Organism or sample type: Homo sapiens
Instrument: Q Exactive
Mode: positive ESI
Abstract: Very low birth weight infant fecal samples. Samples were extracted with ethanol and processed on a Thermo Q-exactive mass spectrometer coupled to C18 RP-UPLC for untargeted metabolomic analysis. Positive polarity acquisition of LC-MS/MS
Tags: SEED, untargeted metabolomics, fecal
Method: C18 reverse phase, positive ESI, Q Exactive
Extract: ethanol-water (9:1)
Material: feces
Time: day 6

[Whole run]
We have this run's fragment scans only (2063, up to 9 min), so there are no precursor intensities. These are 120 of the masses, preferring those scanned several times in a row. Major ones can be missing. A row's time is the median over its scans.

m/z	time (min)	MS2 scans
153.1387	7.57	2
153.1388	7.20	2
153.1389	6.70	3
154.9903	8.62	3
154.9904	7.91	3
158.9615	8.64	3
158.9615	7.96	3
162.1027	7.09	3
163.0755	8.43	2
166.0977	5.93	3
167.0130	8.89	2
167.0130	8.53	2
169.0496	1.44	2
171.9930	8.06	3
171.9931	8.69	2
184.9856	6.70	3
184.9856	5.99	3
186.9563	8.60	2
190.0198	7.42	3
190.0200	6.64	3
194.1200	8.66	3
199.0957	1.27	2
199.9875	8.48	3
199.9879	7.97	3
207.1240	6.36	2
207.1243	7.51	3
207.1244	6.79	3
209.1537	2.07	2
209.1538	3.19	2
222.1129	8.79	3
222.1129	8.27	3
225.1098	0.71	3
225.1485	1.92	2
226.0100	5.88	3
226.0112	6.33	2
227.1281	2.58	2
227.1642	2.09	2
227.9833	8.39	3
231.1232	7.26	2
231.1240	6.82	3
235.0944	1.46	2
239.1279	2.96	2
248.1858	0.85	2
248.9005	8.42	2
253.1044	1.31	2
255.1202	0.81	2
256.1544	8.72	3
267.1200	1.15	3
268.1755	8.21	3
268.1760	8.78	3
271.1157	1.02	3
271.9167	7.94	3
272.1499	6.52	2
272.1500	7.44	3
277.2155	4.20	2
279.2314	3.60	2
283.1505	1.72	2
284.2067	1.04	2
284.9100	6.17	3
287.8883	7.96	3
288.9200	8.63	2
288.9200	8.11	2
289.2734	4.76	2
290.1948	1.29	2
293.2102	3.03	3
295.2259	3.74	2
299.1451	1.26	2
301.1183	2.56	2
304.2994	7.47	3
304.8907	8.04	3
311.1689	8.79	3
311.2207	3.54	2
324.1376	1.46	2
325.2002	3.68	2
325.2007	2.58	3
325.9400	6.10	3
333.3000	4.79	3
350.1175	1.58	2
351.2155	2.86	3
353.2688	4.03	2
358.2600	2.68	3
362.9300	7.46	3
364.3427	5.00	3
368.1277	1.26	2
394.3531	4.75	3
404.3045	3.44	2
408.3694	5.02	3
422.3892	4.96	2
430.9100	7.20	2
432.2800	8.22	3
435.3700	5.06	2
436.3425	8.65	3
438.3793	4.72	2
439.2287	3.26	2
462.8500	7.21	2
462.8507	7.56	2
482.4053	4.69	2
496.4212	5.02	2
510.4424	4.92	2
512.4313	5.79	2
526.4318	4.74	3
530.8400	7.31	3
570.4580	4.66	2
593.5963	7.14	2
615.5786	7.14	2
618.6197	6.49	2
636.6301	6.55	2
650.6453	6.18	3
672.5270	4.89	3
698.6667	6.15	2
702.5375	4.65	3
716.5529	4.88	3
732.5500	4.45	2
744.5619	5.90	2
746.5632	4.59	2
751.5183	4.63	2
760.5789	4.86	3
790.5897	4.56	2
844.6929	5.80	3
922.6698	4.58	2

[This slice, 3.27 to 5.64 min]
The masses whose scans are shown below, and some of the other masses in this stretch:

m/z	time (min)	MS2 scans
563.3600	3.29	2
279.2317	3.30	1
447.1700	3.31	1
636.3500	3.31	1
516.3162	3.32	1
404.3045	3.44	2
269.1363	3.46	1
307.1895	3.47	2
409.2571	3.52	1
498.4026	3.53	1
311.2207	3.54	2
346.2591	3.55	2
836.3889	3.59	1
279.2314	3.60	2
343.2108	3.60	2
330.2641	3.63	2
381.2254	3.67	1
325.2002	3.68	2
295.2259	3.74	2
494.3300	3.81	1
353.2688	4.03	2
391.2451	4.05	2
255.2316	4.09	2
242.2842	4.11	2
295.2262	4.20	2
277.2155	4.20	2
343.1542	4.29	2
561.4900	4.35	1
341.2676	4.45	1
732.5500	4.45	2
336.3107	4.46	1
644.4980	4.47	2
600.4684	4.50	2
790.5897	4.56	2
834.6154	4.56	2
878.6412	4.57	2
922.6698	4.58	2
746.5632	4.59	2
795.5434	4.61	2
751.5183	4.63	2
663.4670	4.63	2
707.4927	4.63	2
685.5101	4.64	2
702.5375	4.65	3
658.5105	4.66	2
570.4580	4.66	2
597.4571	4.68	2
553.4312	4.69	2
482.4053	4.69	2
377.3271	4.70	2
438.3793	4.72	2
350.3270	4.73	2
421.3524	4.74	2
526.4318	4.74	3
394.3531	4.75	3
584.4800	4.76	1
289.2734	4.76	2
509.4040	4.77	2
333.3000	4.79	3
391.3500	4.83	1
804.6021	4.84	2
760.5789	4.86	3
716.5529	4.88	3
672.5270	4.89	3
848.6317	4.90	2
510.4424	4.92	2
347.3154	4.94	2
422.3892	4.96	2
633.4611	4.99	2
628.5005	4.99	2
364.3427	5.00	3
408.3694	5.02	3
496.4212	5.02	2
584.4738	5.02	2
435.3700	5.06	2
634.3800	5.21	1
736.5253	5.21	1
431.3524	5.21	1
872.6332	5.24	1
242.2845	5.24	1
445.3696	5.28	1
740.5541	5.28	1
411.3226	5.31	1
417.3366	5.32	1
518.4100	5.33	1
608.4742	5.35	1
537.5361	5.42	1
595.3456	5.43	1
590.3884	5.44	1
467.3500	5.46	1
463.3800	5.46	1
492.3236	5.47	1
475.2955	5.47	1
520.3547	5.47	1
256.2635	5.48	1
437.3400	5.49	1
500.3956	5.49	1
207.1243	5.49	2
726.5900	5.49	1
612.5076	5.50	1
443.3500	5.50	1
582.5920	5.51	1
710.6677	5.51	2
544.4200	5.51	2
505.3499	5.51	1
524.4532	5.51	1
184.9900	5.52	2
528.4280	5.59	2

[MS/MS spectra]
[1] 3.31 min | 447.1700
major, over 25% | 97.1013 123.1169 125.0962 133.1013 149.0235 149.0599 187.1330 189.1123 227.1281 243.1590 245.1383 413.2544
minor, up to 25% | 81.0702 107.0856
Small ions: 133.1013 C10H13+, 123.1169 C9H15+, 107.0856 C8H11+, 97.1013 C7H13+, 81.0702 C6H9+. Formula candidates: C16H31O14+, score 0.34.

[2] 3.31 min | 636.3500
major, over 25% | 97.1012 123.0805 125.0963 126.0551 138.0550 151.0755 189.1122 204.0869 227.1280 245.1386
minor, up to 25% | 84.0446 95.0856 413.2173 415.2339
Small ions: 97.1012 C7H13+, 95.0856 C7H11+, 84.0446 C4H6NO+. Formula candidates: C30H55NO11P+, score 0.12.

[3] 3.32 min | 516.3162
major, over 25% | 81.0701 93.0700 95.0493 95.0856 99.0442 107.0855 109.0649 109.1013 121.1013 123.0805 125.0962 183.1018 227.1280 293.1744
Ion formula probably C26H46NO9+. (p = 0.51).
Fragment ions: 293.1744 = C17H25O4+ | 227.1280 = C12H19O4+ | 183.1018 = C10H15O3+ | 125.0962 = C8H13O+ | 123.0805 = C8H11O+ | 121.1013 = C9H13+ | 109.1013 = C8H13+ | 109.0649 = C7H9O+ | 107.0855 = C8H11+ | 99.0442 = C5H7O2+ | 95.0856 = C7H11+ | 95.0493 = C6H7O+ | 93.0700 = C7H9+ | 81.0701 = C6H9+
Ranked candidates for C26H42O9 [M+NH4]+: Pseudomonic acid D, CC(=CC(=O)OCCCCC=CCCC(=O)O)CC1OCC(CC2OC2C(C)C(C)O)C(O)C1O: 0.43 | other: 0.57

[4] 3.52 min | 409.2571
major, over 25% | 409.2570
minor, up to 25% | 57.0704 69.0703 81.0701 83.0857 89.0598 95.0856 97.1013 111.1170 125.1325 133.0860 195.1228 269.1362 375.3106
Likely formula C21H38O6 ([M+Na]+, ion C21H38NaO6+). Another ion of the same compound would help confirm this. (p = 0.91).
Fragment ions: 409.2570 = C21H38NaO6+ precursor | 269.1362 = C12H22NaO5+ | 195.1228 = C8H19O5+ | 125.1325 = C9H17+ | 111.1170 = C8H15+ | 97.1013 = C7H13+ | 95.0856 = C7H11+ | 83.0857 = C6H11+ | 81.0701 = C6H9+ | 69.0703 = C5H9+ | 57.0704 = C4H9+

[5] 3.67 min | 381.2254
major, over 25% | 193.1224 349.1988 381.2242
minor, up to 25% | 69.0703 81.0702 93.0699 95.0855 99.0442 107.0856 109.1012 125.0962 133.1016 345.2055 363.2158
Ion formula C19H34NaO6+; adduct and structure open. Another ion of the same compound would help confirm this. (p = 0.90).
Fragment ions: 381.2242 = C19H34NaO6+ precursor | 363.2158 = C19H32NaO5+ | 349.1988 = C18H30NaO5+ | 193.1224 = C12H17O2+ | 133.1016 = C10H13+ | 125.0962 = C8H13O+ | 109.1012 = C8H13+ | 107.0856 = C8H11+ | 99.0442 = C5H7O2+ | 95.0855 = C7H11+ | 93.0699 = C7H9+ | 81.0702 = C6H9+ | 69.0703 = C5H9+

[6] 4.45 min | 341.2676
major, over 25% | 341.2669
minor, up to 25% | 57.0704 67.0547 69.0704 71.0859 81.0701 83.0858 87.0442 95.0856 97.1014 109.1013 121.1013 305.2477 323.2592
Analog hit: MG 16:1 | [M+H-H2O]+ | delta +30.0106 | +CH2O. Ion formula C20H37O4+. The scaffold is a hypothesis.
Fragment ions: 341.2669 = C20H37O4+ precursor | 121.1013 = C9H13+ | 109.1013 = C8H13+ | 97.1014 = C7H13+ | 95.0856 = C7H11+ | 87.0442 = C4H7O2+ | 83.0858 = C6H11+ | 81.0701 = C6H9+ | 71.0859 = C5H11+ | 69.0704 = C5H9+ | 67.0547 = C5H7+ | 57.0704 = C4H9+

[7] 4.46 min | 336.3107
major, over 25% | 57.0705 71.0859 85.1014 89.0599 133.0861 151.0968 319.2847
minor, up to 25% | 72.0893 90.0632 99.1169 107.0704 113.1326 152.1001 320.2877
Likely Triethylene Glycol Monododecyl Ether, CCCCCCCCCCCCOCCOCCOCCO or a close isomer (C18H38O4, [M+NH4]+). (p = 0.79). Class: Organooxygen compounds.
Fragment ions: 319.2847 = C18H39O4+ | 151.0968 = C6H15O4+ | 107.0704 = C4H11O3+ | 99.1169 = C7H15+ | 85.1014 = C6H13+ | 71.0859 = C5H11+ | 57.0705 = C4H9+

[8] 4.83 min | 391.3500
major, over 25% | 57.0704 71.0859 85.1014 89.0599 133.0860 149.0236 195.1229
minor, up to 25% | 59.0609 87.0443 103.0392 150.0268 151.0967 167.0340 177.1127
Small ions: 103.0392 C4H7O3+, 89.0599 C4H9O2+, 87.0443 C4H7O2+, 85.1014 C6H13+, 71.0859 C5H11+, 59.0609 C2H7N2+, 57.0704 C4H9+.

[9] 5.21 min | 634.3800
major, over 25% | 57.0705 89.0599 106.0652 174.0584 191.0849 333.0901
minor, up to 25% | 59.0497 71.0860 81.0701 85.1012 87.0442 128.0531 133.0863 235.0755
Small ions: 106.0652 C7H8N+, 89.0599 C4H9O2+, 87.0442 C4H7O2+, 85.1012 C6H13+, 81.0701 C6H9+, 71.0860 C5H11+, 59.0497 C3H7O+, 57.0705 C4H9+.

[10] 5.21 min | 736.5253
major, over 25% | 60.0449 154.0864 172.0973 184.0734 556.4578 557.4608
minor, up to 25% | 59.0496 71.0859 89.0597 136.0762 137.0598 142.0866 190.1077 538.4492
Lipid: PC O-34:6 (C42H74NO7P, [M+H]+). Only the total of carbons and double bonds is known.
Fragment ions: 190.1077 = C8H16NO4+ | 184.0734 = C5H15NO4P+ | 172.0973 = C8H14NO3+ | 154.0864 = C8H12NO2+ | 142.0866 = C7H12NO2+ | 137.0598 = C8H9O2+ | 136.0762 = C8H10NO+ | 71.0859 = C5H11+ | 60.0449 = C2H6NO+ | 59.0496 = C3H7O+

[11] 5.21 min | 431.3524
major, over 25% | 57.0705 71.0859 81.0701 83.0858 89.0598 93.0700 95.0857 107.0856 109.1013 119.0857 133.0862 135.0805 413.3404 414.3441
Likely formula C28H46O3 ([M+H]+, ion C28H47O3+). (p = 0.83).
Fragment ions: 413.3404 = C28H45O2+ | 135.0805 = C9H11O+ | 119.0857 = C9H11+ | 109.1013 = C8H13+ | 107.0856 = C8H11+ | 95.0857 = C7H11+ | 93.0700 = C7H9+ | 83.0858 = C6H11+ | 81.0701 = C6H9+ | 71.0859 = C5H11+ | 57.0705 = C4H9+

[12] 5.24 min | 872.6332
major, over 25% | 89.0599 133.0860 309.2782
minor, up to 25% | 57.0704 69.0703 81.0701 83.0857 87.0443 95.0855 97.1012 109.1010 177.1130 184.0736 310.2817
Likely formula C44H86O15 ([M+NH4]+, ion C44H90NO15+). (p = 0.91).
Fragment ions: 309.2782 = C20H37O2+ | 177.1130 = C8H17O4+ | 133.0860 = C6H13O3+ | 95.0855 = C7H11+ | 89.0599 = C4H9O2+ | 87.0443 = C4H7O2+ | 83.0857 = C6H11+ | 69.0703 = C5H9+
Ranked candidates for C44H86O15 [M+NH4]+: CCCCCCCCC=CCCCCCCCC(=O)OCCOCCOCCOCCOCCOCCOCCOCCOCCOCCOCCOCCOCCO (in silico): 0.20 | other: 0.80

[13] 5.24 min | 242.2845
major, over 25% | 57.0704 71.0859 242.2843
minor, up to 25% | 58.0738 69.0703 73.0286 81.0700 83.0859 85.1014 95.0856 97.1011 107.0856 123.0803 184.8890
Ion formula C16H36N+; adduct and structure open. (p = 1.00). Class: Organonitrogen compounds.
Fragment ions: 242.2843 = C16H36N+ precursor | 85.1014 = C6H13+ | 71.0859 = C5H11+ | 69.0703 = C5H9+ | 57.0704 = C4H9+

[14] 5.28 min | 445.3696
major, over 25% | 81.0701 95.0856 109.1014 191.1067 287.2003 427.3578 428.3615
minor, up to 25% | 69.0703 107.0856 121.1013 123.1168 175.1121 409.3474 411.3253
Likely formula C29H48O3 ([M+H]+, ion C29H49O3+). (p = 0.97). Class: Steroids and steroid derivatives.
Fragment ions: 427.3578 = C29H47O2+ | 411.3253 = C28H43O2+ | 409.3474 = C29H45O+ | 287.2003 = C19H27O2+ | 191.1067 = C12H15O2+ | 175.1121 = C12H15O+ | 123.1168 = C9H15+ | 121.1013 = C9H13+ | 109.1014 = C8H13+ | 107.0856 = C8H11+ | 95.0856 = C7H11+ | 81.0701 = C6H9+ | 69.0703 = C5H9+

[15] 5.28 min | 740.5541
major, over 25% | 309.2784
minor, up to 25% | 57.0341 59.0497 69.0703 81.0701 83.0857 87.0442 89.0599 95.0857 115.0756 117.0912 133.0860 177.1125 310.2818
Likely formula C38H74O12 ([M+NH4]+, ion C38H78NO12+). (p = 0.98). Class: Fatty Acyls.
Fragment ions: 309.2784 = C20H37O2+ | 133.0860 = C6H13O3+ | 117.0912 = C6H13O2+ | 89.0599 = C4H9O2+ | 87.0442 = C4H7O2+ | 59.0497 = C3H7O+
Ranked candidates for C38H74O12 [M+NH4]+: CCCCCCCCC=CCCCCCCCC(=O)OCCOCCOCCOCCOCCOCCOCCOCCOCCOCCO (in silico): 0.22 | other: 0.78

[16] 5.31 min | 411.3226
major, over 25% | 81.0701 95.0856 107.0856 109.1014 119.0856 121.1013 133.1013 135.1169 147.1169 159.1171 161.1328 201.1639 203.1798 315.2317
Ion formula C28H43O2+; adduct and structure open. (p = 1.00).
Fragment ions: 315.2317 = C21H31O2+ | 203.1798 = C15H23+ | 201.1639 = C15H21+ | 161.1328 = C12H17+ | 159.1171 = C12H15+ | 147.1169 = C11H15+ | 135.1169 = C10H15+ | 133.1013 = C10H13+ | 121.1013 = C9H13+ | 119.0856 = C9H11+ | 109.1014 = C8H13+ | 107.0856 = C8H11+ | 95.0856 = C7H11+ | 81.0701 = C6H9+

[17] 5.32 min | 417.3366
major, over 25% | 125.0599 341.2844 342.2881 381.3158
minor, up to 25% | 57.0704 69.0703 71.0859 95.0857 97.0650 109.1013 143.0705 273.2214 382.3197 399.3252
Ion formula C27H45O3+; adduct and structure open. (p = 0.92).
Fragment ions: 399.3252 = C27H43O2+ | 381.3158 = C27H41O+ | 341.2844 = C24H37O+ | 273.2214 = C19H29O+ | 143.0705 = C7H11O3+ | 125.0599 = C7H9O2+ | 109.1013 = C8H13+ | 97.0650 = C6H9O+ | 95.0857 = C7H11+ | 71.0859 = C5H11+ | 69.0703 = C5H9+ | 57.0704 = C4H9+

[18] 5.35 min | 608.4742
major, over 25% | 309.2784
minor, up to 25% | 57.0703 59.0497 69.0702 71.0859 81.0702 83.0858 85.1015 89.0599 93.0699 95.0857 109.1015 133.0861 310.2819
Likely formula C32H62O9 ([M+NH4]+, ion C32H66NO9+). (p = 0.97). Class: Fatty Acyls.
Fragment ions: 309.2784 = C20H37O2+ | 95.0857 = C7H11+ | 81.0702 = C6H9+ | 71.0859 = C5H11+ | 69.0702 = C5H9+ | 59.0497 = C3H7O+
Ranked candidates for C32H62O9 [M+NH4]+: CCCCCCCCC=CCCCCCCCC(=O)OCCOCCOCCOCCOCCOCCOCCO (in silico): 0.17 | other: 0.83

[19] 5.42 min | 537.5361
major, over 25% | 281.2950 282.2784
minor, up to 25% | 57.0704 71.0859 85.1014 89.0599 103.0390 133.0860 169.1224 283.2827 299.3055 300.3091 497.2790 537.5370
Tentatively N-[2-(hexadecanoylamino)ethyl]hexadecanamide, CCCCCCCCCCCCCCCC(=O)NCCNC(=O)CCCCCCCCCCCCCCC or a related isomer (C34H68N2O2, [M+H]+). (p = 0.67). Class: Fatty Acyls.
Fragment ions: 537.5370 = C34H69N2O2+ precursor | 299.3055 = C18H39N2O+ | 282.2784 = C18H36NO+ | 281.2950 = C18H37N2+

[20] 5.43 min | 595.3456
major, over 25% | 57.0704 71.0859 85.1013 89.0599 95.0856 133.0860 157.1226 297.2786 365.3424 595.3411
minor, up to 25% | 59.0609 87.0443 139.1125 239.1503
Small ions: 139.1125 C9H15O+, 95.0856 C7H11+, 89.0599 C4H9O2+, 87.0443 C4H7O2+, 85.1013 C6H13+, 71.0859 C5H11+, 59.0609 C2H7N2+, 57.0704 C4H9+.

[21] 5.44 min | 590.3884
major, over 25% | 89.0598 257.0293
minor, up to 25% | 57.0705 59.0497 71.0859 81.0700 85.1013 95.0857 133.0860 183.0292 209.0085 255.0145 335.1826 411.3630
Small ions: 95.0857 C7H11+, 89.0598 C4H9O2+, 85.1013 C6H13+, 81.0700 C6H9+, 71.0859 C5H11+, 59.0497 C3H7O+, 57.0705 C4H9+.

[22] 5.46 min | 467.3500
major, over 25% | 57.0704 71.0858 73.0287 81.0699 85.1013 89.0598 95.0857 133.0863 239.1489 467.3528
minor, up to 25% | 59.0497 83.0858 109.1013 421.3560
Likely formula C29H48O3 ([M+Na]+, ion C29H48NaO3+). Another ion of the same compound would help confirm this. (p = 0.80).
Fragment ions: 467.3528 = C29H48NaO3+ precursor | 109.1013 = C8H13+ | 95.0857 = C7H11+ | 85.1013 = C6H13+ | 83.0858 = C6H11+ | 81.0699 = C6H9+ | 73.0287 = C3H5O2+ | 71.0858 = C5H11+ | 59.0497 = C3H7O+ | 57.0704 = C4H9+

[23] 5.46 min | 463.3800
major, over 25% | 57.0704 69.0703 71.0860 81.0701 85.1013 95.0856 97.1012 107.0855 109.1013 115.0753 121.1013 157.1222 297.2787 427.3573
Likely formula C29H50O4 ([M+H]+, ion C29H51O4+). This scan alone may not settle the call. (p = 0.86).
Fragment ions: 427.3573 = C29H47O2+ | 297.2787 = C19H37O2+ | 157.1222 = C9H17O2+ | 121.1013 = C9H13+ | 115.0753 = C6H11O2+ | 109.1013 = C8H13+ | 107.0855 = C8H11+ | 97.1012 = C7H13+ | 95.0856 = C7H11+ | 85.1013 = C6H13+ | 81.0701 = C6H9+ | 71.0860 = C5H11+ | 69.0703 = C5H9+ | 57.0704 = C4H9+
Ranked candidates for C29H50O4 [M+H]+: CCC(CCC(C)C1CCC2C3COC(=O)C4CC(O)C(O)CC4(C)C3CCC12C)C(C)C: 0.25 | 5alpha,6beta-dihydroxycholestan-3beta-yl acetate, CC(=O)OC1CCC2(C)C3CCC4(C)C(C(C)CCCC(C)C)CCC4C3CC(O)C2(O)C1: 0.13 | CC(=O)OC1CC2C3CCC(C(C)CCCC(C)C)C3(C)CCC2C2(C)CCC(O)CC12O: 0.04 | other: 0.58

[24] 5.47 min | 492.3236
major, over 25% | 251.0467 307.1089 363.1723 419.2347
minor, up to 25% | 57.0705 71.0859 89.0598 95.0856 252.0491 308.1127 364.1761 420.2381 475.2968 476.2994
Tentatively bis(2,4-ditert-butylphenyl) hydrogen phosphate, CC(C)(C)c1ccc(OP(=O)(O)Oc2ccc(C(C)(C)C)cc2C(C)(C)C)c(C(C)(C)C)c1 (C28H43O4P, [M+NH4]+). (p = 0.64). Class: Organic phosphoric acids and derivatives.
Fragment ions: 475.2968 = C28H44O4P+ | 419.2347 = C24H36O4P+ | 363.1723 = C20H28O4P+ | 307.1089 = C16H20O4P+ | 251.0467 = C12H12O4P+ | 57.0705 = C4H9+
Ranked candidates for C28H43O4P [M+NH4]+: bis(2,4-ditert-butylphenyl) hydrogen phosphate, CC(C)(C)c1ccc(OP(=O)(O)Oc2ccc(C(C)(C)C)cc2C(C)(C)C)c(C(C)(C)C)c1: 0.64 | bis(2,6-ditert-butylphenyl) hydrogen phosphate, CC(C)(C)c1cccc(C(C)(C)C)c1OP(=O)(O)Oc1c(C(C)(C)C)cccc1C(C)(C)C: 0.04 | bis(3,5-ditert-butylphenyl) hydrogen phosphate, CC(C)(C)c1cc(OP(=O)(O)Oc2cc(C(C)(C)C)cc(C(C)(C)C)c2)cc(C(C)(C)C)c1: 0.03 | other: 0.29

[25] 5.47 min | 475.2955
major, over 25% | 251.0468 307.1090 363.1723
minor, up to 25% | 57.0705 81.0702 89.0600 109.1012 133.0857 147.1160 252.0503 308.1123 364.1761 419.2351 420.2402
Elutes with scan 24, and together they fit one molecule, C28H43O4P, as [M+NH4]+ there and [M+H]+ here. The ion is then C28H44O4P+.
Fragment ions: 419.2351 = C24H36O4P+ | 363.1723 = C20H28O4P+ | 307.1090 = C16H20O4P+ | 251.0468 = C12H12O4P+ | 57.0705 = C4H9+

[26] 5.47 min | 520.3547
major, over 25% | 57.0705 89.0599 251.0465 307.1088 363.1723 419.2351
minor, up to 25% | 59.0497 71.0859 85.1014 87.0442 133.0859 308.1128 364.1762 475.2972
Tentatively bis(2,4-ditert-butylphenyl) ethyl phosphate, CCOP(=O)(Oc1ccc(C(C)(C)C)cc1C(C)(C)C)Oc1ccc(C(C)(C)C)cc1C(C)(C)C (C30H47O4P, [M+NH4]+). (p = 0.62).
Fragment ions: 475.2972 = C28H44O4P+ | 419.2351 = C24H36O4P+ | 363.1723 = C20H28O4P+ | 307.1088 = C16H20O4P+ | 251.0465 = C12H12O4P+ | 85.1014 = C6H13+ | 71.0859 = C5H11+ | 59.0497 = C3H7O+ | 57.0705 = C4H9+
Ranked candidates for C30H47O4P [M+NH4]+: bis(2,4-ditert-butylphenyl) ethyl phosphate, CCOP(=O)(Oc1ccc(C(C)(C)C)cc1C(C)(C)C)Oc1ccc(C(C)(C)C)cc1C(C)(C)C: 0.62 | other: 0.38

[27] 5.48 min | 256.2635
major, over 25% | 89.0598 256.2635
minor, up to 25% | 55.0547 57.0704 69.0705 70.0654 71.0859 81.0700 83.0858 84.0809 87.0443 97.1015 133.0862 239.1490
Likely formula C16H33NO ([M+H]+, ion C16H34NO+).

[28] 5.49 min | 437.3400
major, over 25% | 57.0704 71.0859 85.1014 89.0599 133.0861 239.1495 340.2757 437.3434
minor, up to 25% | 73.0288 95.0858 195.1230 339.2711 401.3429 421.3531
Small ions: 95.0858 C7H11+, 89.0599 C4H9O2+, 85.1014 C6H13+, 73.0288 C3H5O2+, 71.0859 C5H11+, 57.0704 C4H9+.

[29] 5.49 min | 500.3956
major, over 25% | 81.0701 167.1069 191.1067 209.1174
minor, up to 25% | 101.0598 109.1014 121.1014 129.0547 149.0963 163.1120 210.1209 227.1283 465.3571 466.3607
Likely formula C28H50O6 ([M+NH4]+, ion C28H54NO6+). (p = 0.97).
Fragment ions: 465.3571 = C28H49O5+ | 227.1283 = C12H19O4+ | 209.1174 = C12H17O3+ | 191.1067 = C12H15O2+ | 167.1069 = C10H15O2+ | 163.1120 = C11H15O+ | 149.0963 = C10H13O+ | 129.0547 = C6H9O3+ | 121.1014 = C9H13+ | 109.1014 = C8H13+ | 101.0598 = C5H9O2+ | 81.0701 = C6H9+

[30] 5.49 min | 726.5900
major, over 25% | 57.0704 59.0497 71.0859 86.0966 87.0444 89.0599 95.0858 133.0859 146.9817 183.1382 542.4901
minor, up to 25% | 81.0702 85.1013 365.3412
Small ions: 95.0858 C7H11+, 89.0599 C4H9O2+, 87.0444 C4H7O2+, 86.0966 C5H12N+, 85.1013 C6H13+, 81.0702 C6H9+, 71.0859 C5H11+, 59.0497 C3H7O+, 57.0704 C4H9+.

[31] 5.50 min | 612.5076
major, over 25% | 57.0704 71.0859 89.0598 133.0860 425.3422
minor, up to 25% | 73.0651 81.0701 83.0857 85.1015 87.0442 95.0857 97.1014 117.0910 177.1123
Likely formula C32H66O9 ([M+NH4]+, ion C32H70NO9+). (p = 0.84).
Fragment ions: 117.0910 = C6H13O2+ | 97.1014 = C7H13+ | 95.0857 = C7H11+ | 87.0442 = C4H7O2+ | 85.1015 = C6H13+ | 83.0857 = C6H11+ | 81.0701 = C6H9+ | 73.0651 = C4H9O+ | 71.0859 = C5H11+ | 57.0704 = C4H9+
Ranked candidates for C32H66O9 [M+NH4]+: CCCCCCCCCCCCCCCCOCCOCCOCCOCCOCCOCCOCCOCCO: 0.47 | other: 0.53

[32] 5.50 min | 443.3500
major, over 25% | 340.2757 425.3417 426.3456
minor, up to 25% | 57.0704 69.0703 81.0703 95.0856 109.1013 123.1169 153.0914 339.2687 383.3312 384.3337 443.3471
Likely formula C29H46O3 ([M+H]+, ion C29H47O3+). (p = 0.82).
Fragment ions: 443.3471 = C29H47O3+ precursor | 425.3417 = C29H45O2+ | 383.3312 = C27H43O+ | 340.2757 = C24H36O+• | 339.2687 = C24H35O+ | 153.0914 = C9H13O2+ | 123.1169 = C9H15+ | 109.1013 = C8H13+ | 95.0856 = C7H11+ | 81.0703 = C6H9+ | 69.0703 = C5H9+ | 57.0704 = C4H9+
Ranked candidates for C29H46O3 [M+H]+: 7-Oxocholesteryl acetate, CC(=O)OC1CCC2(C)C(=CC(=O)C3C2CCC2(C)C(C(C)CCCC(C)C)CCC32)C1: 0.24 | CC(=O)C1(O)CCC2(C)C(=CC(=O)C3C2CCC2(C)C(C(C)CCCC(C)C)CCC32)C1: 0.04 | other: 0.72

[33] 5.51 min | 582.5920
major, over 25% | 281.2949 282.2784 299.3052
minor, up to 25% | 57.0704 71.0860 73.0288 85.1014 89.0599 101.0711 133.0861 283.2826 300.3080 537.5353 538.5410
Ion formula probably C36H76N3O2+. (p = 0.58).
Fragment ions: 537.5353 = C34H69N2O2+ | 299.3052 = C18H39N2O+ | 282.2784 = C18H36NO+ | 281.2949 = C18H37N2+ | 101.0711 = C4H9N2O+ | 85.1014 = C6H13+ | 73.0288 = C3H5O2+ | 71.0860 = C5H11+ | 57.0704 = C4H9+
Ranked candidates for C36H72N2O2 [M+NH4]+: N-[2-(hexadecanoylamino)ethyl]octadecanamide, CCCCCCCCCCCCCCCCCC(=O)NCCNC(=O)CCCCCCCCCCCCCCC: 0.16 | other: 0.84

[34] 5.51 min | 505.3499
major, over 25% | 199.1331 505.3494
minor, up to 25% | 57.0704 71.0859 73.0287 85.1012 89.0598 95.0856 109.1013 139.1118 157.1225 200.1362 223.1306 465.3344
Elutes with scan 29, and together they fit one molecule, C28H50O6, as [M+NH4]+ there and [M+Na]+ here. So this ion is probably C28H50NaO6+.
Fragment ions: 505.3494 = C28H50NaO6+ precursor | 223.1306 = C11H20NaO3+ | 199.1331 = C11H19O3+ | 157.1225 = C9H17O2+ | 139.1118 = C9H15O+ | 109.1013 = C8H13+ | 95.0856 = C7H11+ | 85.1012 = C6H13+ | 73.0287 = C3H5O2+ | 71.0859 = C5H11+ | 57.0704 = C4H9+

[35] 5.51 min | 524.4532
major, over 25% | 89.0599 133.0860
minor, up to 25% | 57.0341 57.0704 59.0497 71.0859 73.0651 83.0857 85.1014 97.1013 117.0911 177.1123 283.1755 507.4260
Likely formula C28H58O7 ([M+NH4]+, ion C28H62NO7+). (p = 0.98). Class: Organooxygen compounds.
Fragment ions: 507.4260 = C28H59O7+ | 283.1755 = C12H27O7+ | 117.0911 = C6H13O2+ | 97.1013 = C7H13+ | 85.1014 = C6H13+ | 83.0857 = C6H11+ | 73.0651 = C4H9O+ | 71.0859 = C5H11+ | 59.0497 = C3H7O+ | 57.0704 = C4H9+ | 57.0341 = C3H5O+
Ranked candidates for C28H58O7 [M+NH4]+: CCCCCCCCCCCCCCCCOCCOCCOCCOCCOCCOCCO: 0.49 | other: 0.51

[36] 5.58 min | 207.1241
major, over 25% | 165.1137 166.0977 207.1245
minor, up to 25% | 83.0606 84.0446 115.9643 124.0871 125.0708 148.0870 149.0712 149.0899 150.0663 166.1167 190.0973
Ion formula C10H15N4O+; adduct and structure open. (p = 0.95).
Fragment ions: 207.1245 = C10H15N4O+ precursor | 166.0977 = C8H12N3O+ | 165.1137 = C8H13N4+ | 149.0712 = C8H9N2O+ | 148.0870 = C8H10N3+ | 124.0871 = C6H10N3+ | 84.0446 = C4H6NO+ | 83.0606 = C4H7N2+

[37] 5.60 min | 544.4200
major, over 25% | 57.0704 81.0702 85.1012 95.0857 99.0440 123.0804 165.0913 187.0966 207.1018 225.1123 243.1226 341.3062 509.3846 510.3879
Likely formula C30H54O7 ([M+NH4]+, ion C30H58NO7+). (p = 0.99).
Fragment ions: 509.3846 = C30H53O6+ | 341.3062 = C21H41O3+ | 243.1226 = C12H19O5+ | 225.1123 = C12H17O4+ | 207.1018 = C12H15O3+ | 187.0966 = C9H15O4+ | 165.0913 = C10H13O2+ | 123.0804 = C8H11O+ | 99.0440 = C5H7O2+ | 95.0857 = C7H11+ | 85.1012 = C6H13+ | 81.0702 = C6H9+ | 57.0704 = C4H9+

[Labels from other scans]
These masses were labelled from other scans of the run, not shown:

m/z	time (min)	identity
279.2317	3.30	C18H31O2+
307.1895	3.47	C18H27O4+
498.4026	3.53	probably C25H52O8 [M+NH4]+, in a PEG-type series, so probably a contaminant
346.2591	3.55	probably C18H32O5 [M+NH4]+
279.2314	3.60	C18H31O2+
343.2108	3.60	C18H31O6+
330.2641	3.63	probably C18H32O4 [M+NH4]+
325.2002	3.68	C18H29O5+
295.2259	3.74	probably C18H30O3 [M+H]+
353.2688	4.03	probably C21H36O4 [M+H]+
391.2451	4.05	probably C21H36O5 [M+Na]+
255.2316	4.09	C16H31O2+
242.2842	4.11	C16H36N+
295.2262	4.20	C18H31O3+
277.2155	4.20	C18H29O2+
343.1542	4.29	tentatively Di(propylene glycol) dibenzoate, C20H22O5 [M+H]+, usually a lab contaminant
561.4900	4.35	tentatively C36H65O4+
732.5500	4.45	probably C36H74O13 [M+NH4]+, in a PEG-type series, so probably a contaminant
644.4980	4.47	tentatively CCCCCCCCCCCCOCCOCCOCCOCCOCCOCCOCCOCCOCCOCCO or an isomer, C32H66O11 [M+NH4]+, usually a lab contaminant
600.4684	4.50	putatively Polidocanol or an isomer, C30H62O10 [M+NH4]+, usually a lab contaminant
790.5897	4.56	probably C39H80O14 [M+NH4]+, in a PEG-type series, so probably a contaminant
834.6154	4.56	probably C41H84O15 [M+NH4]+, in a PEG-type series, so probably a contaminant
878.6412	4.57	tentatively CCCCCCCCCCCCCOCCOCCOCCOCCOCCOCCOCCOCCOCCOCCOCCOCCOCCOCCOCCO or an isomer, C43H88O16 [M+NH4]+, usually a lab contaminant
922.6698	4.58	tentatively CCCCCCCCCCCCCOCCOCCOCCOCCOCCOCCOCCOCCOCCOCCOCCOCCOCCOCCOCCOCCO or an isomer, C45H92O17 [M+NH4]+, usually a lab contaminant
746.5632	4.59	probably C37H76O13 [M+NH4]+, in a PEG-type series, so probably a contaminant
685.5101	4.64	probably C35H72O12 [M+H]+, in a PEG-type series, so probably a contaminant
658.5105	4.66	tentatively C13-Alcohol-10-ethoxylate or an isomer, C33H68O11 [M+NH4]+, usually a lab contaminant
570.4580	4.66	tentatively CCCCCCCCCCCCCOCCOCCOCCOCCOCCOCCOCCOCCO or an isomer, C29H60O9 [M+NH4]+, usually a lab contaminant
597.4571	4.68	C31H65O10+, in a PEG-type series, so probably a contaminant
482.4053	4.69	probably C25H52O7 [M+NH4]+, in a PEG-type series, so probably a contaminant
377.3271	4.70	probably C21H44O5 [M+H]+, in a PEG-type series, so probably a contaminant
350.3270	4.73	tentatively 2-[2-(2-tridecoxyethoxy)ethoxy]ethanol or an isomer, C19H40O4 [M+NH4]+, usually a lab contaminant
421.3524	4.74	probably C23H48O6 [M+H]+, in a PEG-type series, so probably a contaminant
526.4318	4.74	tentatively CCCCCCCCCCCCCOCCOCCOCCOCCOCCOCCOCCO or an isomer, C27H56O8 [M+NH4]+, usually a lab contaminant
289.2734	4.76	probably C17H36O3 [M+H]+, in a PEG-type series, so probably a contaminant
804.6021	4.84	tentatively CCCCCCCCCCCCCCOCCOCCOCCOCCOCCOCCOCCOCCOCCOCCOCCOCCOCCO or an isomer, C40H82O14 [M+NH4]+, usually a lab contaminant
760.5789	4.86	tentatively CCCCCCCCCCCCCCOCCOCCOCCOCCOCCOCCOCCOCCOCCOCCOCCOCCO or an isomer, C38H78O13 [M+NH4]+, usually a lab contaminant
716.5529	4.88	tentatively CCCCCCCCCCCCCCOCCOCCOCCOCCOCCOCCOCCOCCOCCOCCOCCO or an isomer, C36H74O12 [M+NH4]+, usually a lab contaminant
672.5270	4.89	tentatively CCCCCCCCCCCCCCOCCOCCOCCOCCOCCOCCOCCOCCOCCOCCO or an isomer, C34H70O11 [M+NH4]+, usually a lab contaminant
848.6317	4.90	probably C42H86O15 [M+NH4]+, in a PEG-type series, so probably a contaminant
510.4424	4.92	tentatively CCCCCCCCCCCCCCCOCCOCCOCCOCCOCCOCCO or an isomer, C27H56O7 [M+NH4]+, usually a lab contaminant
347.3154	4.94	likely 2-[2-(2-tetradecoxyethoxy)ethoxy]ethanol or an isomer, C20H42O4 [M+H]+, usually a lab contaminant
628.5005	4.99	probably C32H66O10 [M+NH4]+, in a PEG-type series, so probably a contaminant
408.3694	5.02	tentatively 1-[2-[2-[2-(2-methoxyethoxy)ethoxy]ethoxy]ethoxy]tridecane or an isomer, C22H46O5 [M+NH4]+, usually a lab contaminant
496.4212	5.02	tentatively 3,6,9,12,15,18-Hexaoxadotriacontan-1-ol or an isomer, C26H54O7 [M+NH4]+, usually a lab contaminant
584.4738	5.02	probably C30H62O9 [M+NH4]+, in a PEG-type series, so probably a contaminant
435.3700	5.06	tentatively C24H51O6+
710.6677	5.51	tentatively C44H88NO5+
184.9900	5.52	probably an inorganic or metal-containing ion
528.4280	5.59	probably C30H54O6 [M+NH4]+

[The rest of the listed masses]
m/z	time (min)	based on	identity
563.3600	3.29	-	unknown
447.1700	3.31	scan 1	unknown
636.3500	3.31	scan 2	unknown
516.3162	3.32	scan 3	tentatively C26H46NO9+
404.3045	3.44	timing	probably [M+NH4]+ of the molecule that gives 409.2571 (C21H38O6)
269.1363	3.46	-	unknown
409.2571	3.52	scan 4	probably C21H38O6 [M+Na]+
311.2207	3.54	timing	probably [M+H-H2O]+ of the molecule that gives 346.2591 (C18H32O5)
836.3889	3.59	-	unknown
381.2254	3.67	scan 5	probably C19H34NaO6+
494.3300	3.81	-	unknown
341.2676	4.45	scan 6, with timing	C20H37O4+, though it may just be [M+Na]+ of the molecule that gives 336.3107 (likely Triethylene Glycol Monododecyl Ether or an isomer), usually a lab contaminant
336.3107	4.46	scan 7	likely Triethylene Glycol Monododecyl Ether or an isomer, C18H38O4 [M+NH4]+, usually a lab contaminant
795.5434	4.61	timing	probably [M+Na]+ of the molecule that gives 790.5897 (C39H80O14), in a PEG-type series, so probably a contaminant
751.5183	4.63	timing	probably [M+Na]+ of the molecule that gives 746.5632 (C37H76O13), in a PEG-type series, so probably a contaminant
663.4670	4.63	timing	probably [M+Na]+ of the molecule that gives 658.5105 (tentatively C13-Alcohol-10-ethoxylate or an isomer), usually a lab contaminant
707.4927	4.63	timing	probably [M+Na]+ of the molecule that gives 685.5101 (C35H72O12), in a PEG-type series, so probably a contaminant
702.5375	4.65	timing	probably [M+NH4]+ of the molecule that gives 685.5101 (C35H72O12), in a PEG-type series, so probably a contaminant
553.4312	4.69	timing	probably [M+H]+ of the molecule that gives 570.4580 (tentatively CCCCCCCCCCCCCOCCOCCOCCOCCOCCOCCOCCOCCO or an isomer), usually a lab contaminant
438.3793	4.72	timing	probably [M+NH4]+ of the molecule that gives 421.3524 (C23H48O6), in a PEG-type series, so probably a contaminant
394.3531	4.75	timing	probably [M+NH4]+ of the molecule that gives 377.3271 (C21H44O5), in a PEG-type series, so probably a contaminant
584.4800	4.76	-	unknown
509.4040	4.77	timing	probably [M+H]+ of the molecule that gives 526.4318 (tentatively CCCCCCCCCCCCCOCCOCCOCCOCCOCCOCCOCCO or an isomer), usually a lab contaminant
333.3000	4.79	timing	probably [M+H]+ of the molecule that gives 350.3270 (tentatively 2-[2-(2-tridecoxyethoxy)ethoxy]ethanol or an isomer), usually a lab contaminant
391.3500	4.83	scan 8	unknown
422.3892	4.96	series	likely a PEG-type polymer or detergent, one of a series with steps of C2H4O
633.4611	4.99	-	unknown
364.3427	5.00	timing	probably [M+NH4]+ of the molecule that gives 347.3154 (likely 2-[2-(2-tetradecoxyethoxy)ethoxy]ethanol or an isomer), usually a lab contaminant
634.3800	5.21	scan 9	unknown
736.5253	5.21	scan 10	PC O-34:6, C42H74NO7P [M+H]+
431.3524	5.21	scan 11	probably C28H46O3 [M+H]+
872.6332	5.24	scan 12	probably C44H86O15 [M+NH4]+
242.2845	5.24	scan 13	C16H36N+
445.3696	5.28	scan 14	probably C29H48O3 [M+H]+
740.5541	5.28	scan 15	probably C38H74O12 [M+NH4]+
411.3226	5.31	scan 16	C28H43O2+
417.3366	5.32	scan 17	C27H45O3+
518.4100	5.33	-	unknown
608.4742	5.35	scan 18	probably C32H62O9 [M+NH4]+
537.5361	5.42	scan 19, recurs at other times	tentatively N-[2-(hexadecanoylamino)ethyl]hexadecanamide or an isomer, C34H68N2O2 [M+H]+, usually a lab contaminant (perhaps background, or a peak's tail)
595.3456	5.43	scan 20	unknown
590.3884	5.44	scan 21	unknown
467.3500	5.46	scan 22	probably C29H48O3 [M+Na]+
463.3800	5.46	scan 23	probably C29H50O4 [M+H]+
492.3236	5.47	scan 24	tentatively bis(2,4-ditert-butylphenyl) hydrogen phosphate, C28H43O4P [M+NH4]+, usually a lab contaminant
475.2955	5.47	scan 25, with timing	probably [M+H]+ of the molecule that gives 492.3236 (C28H43O4P), usually a lab contaminant
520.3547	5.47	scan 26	tentatively bis(2,4-ditert-butylphenyl) ethyl phosphate, C30H47O4P [M+NH4]+, usually a lab contaminant
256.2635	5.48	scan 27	probably C16H33NO [M+H]+
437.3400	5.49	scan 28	unknown
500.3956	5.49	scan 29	probably C28H50O6 [M+NH4]+
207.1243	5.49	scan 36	C10H15N4O+
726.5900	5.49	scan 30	unknown
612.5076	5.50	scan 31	probably C32H66O9 [M+NH4]+
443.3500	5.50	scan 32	probably C29H46O3 [M+H]+
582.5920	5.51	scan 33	tentatively C36H76N3O2+
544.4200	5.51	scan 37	probably C30H54O7 [M+NH4]+
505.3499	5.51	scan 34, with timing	probably [M+Na]+ of the molecule that gives 500.3956 (C28H50O6)
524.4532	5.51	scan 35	probably C28H58O7 [M+NH4]+

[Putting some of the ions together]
- At 3.52 min, 2 masses probably come from one molecule, C21H38O6: 409.2571 [M+Na]+ and 404.3045 [M+NH4]+.
- At 3.55 min, 2 masses probably come from one molecule, C18H32O5: 346.2591 [M+NH4]+ and 311.2207 [M+H-H2O]+.
- At 4.56 min, 2 masses probably come from one molecule, C39H80O14, in a PEG-type series, so probably a contaminant: 790.5897 [M+NH4]+ and 795.5434 [M+Na]+.
- At 4.59 min, 2 masses probably come from one molecule, C37H76O13, in a PEG-type series, so probably a contaminant: 746.5632 [M+NH4]+ and 751.5183 [M+Na]+.
- At 4.64 min, 3 masses probably come from one molecule, C35H72O12, in a PEG-type series, so probably a contaminant: 685.5101 [M+H]+, 707.4927 [M+Na]+ and 702.5375 [M+NH4]+.
- At 4.66 min, 2 masses probably come from one molecule, tentatively C13-Alcohol-10-ethoxylate or an isomer (C33H68O11), usually a lab contaminant: 658.5105 [M+NH4]+ and 663.4670 [M+Na]+.
- At 4.66 min, 2 masses probably come from one molecule, tentatively CCCCCCCCCCCCCOCCOCCOCCOCCOCCOCCOCCOCCO or an isomer (C29H60O9), usually a lab contaminant: 570.4580 [M+NH4]+ and 553.4312 [M+H]+.
- At 4.70 min, 2 masses probably come from one molecule, C21H44O5, in a PEG-type series, so probably a contaminant: 377.3271 [M+H]+ and 394.3531 [M+NH4]+.
- At 4.73 min, 2 masses probably come from one molecule, tentatively 2-[2-(2-tridecoxyethoxy)ethoxy]ethanol or an isomer (C19H40O4), usually a lab contaminant: 350.3270 [M+NH4]+ and 333.3000 [M+H]+.
- At 4.74 min, 2 masses probably come from one molecule, C23H48O6, in a PEG-type series, so probably a contaminant: 421.3524 [M+H]+ and 438.3793 [M+NH4]+.
- At 4.74 min, 2 masses probably come from one molecule, tentatively CCCCCCCCCCCCCOCCOCCOCCOCCOCCOCCOCCO or an isomer (C27H56O8), usually a lab contaminant: 526.4318 [M+NH4]+ and 509.4040 [M+H]+.
- At 4.94 min, 2 masses probably come from one molecule, likely 2-[2-(2-tetradecoxyethoxy)ethoxy]ethanol or an isomer (C20H42O4), usually a lab contaminant: 347.3154 [M+H]+ and 364.3427 [M+NH4]+.
- At 5.47 min, 2 masses probably come from one molecule, tentatively bis(2,4-ditert-butylphenyl) hydrogen phosphate (C28H43O4P), usually a lab contaminant: 492.3236 [M+NH4]+ and 475.2955 [M+H]+.
- At 5.49 min, 2 masses probably come from one molecule, C28H50O6: 500.3956 [M+NH4]+ and 505.3499 [M+Na]+.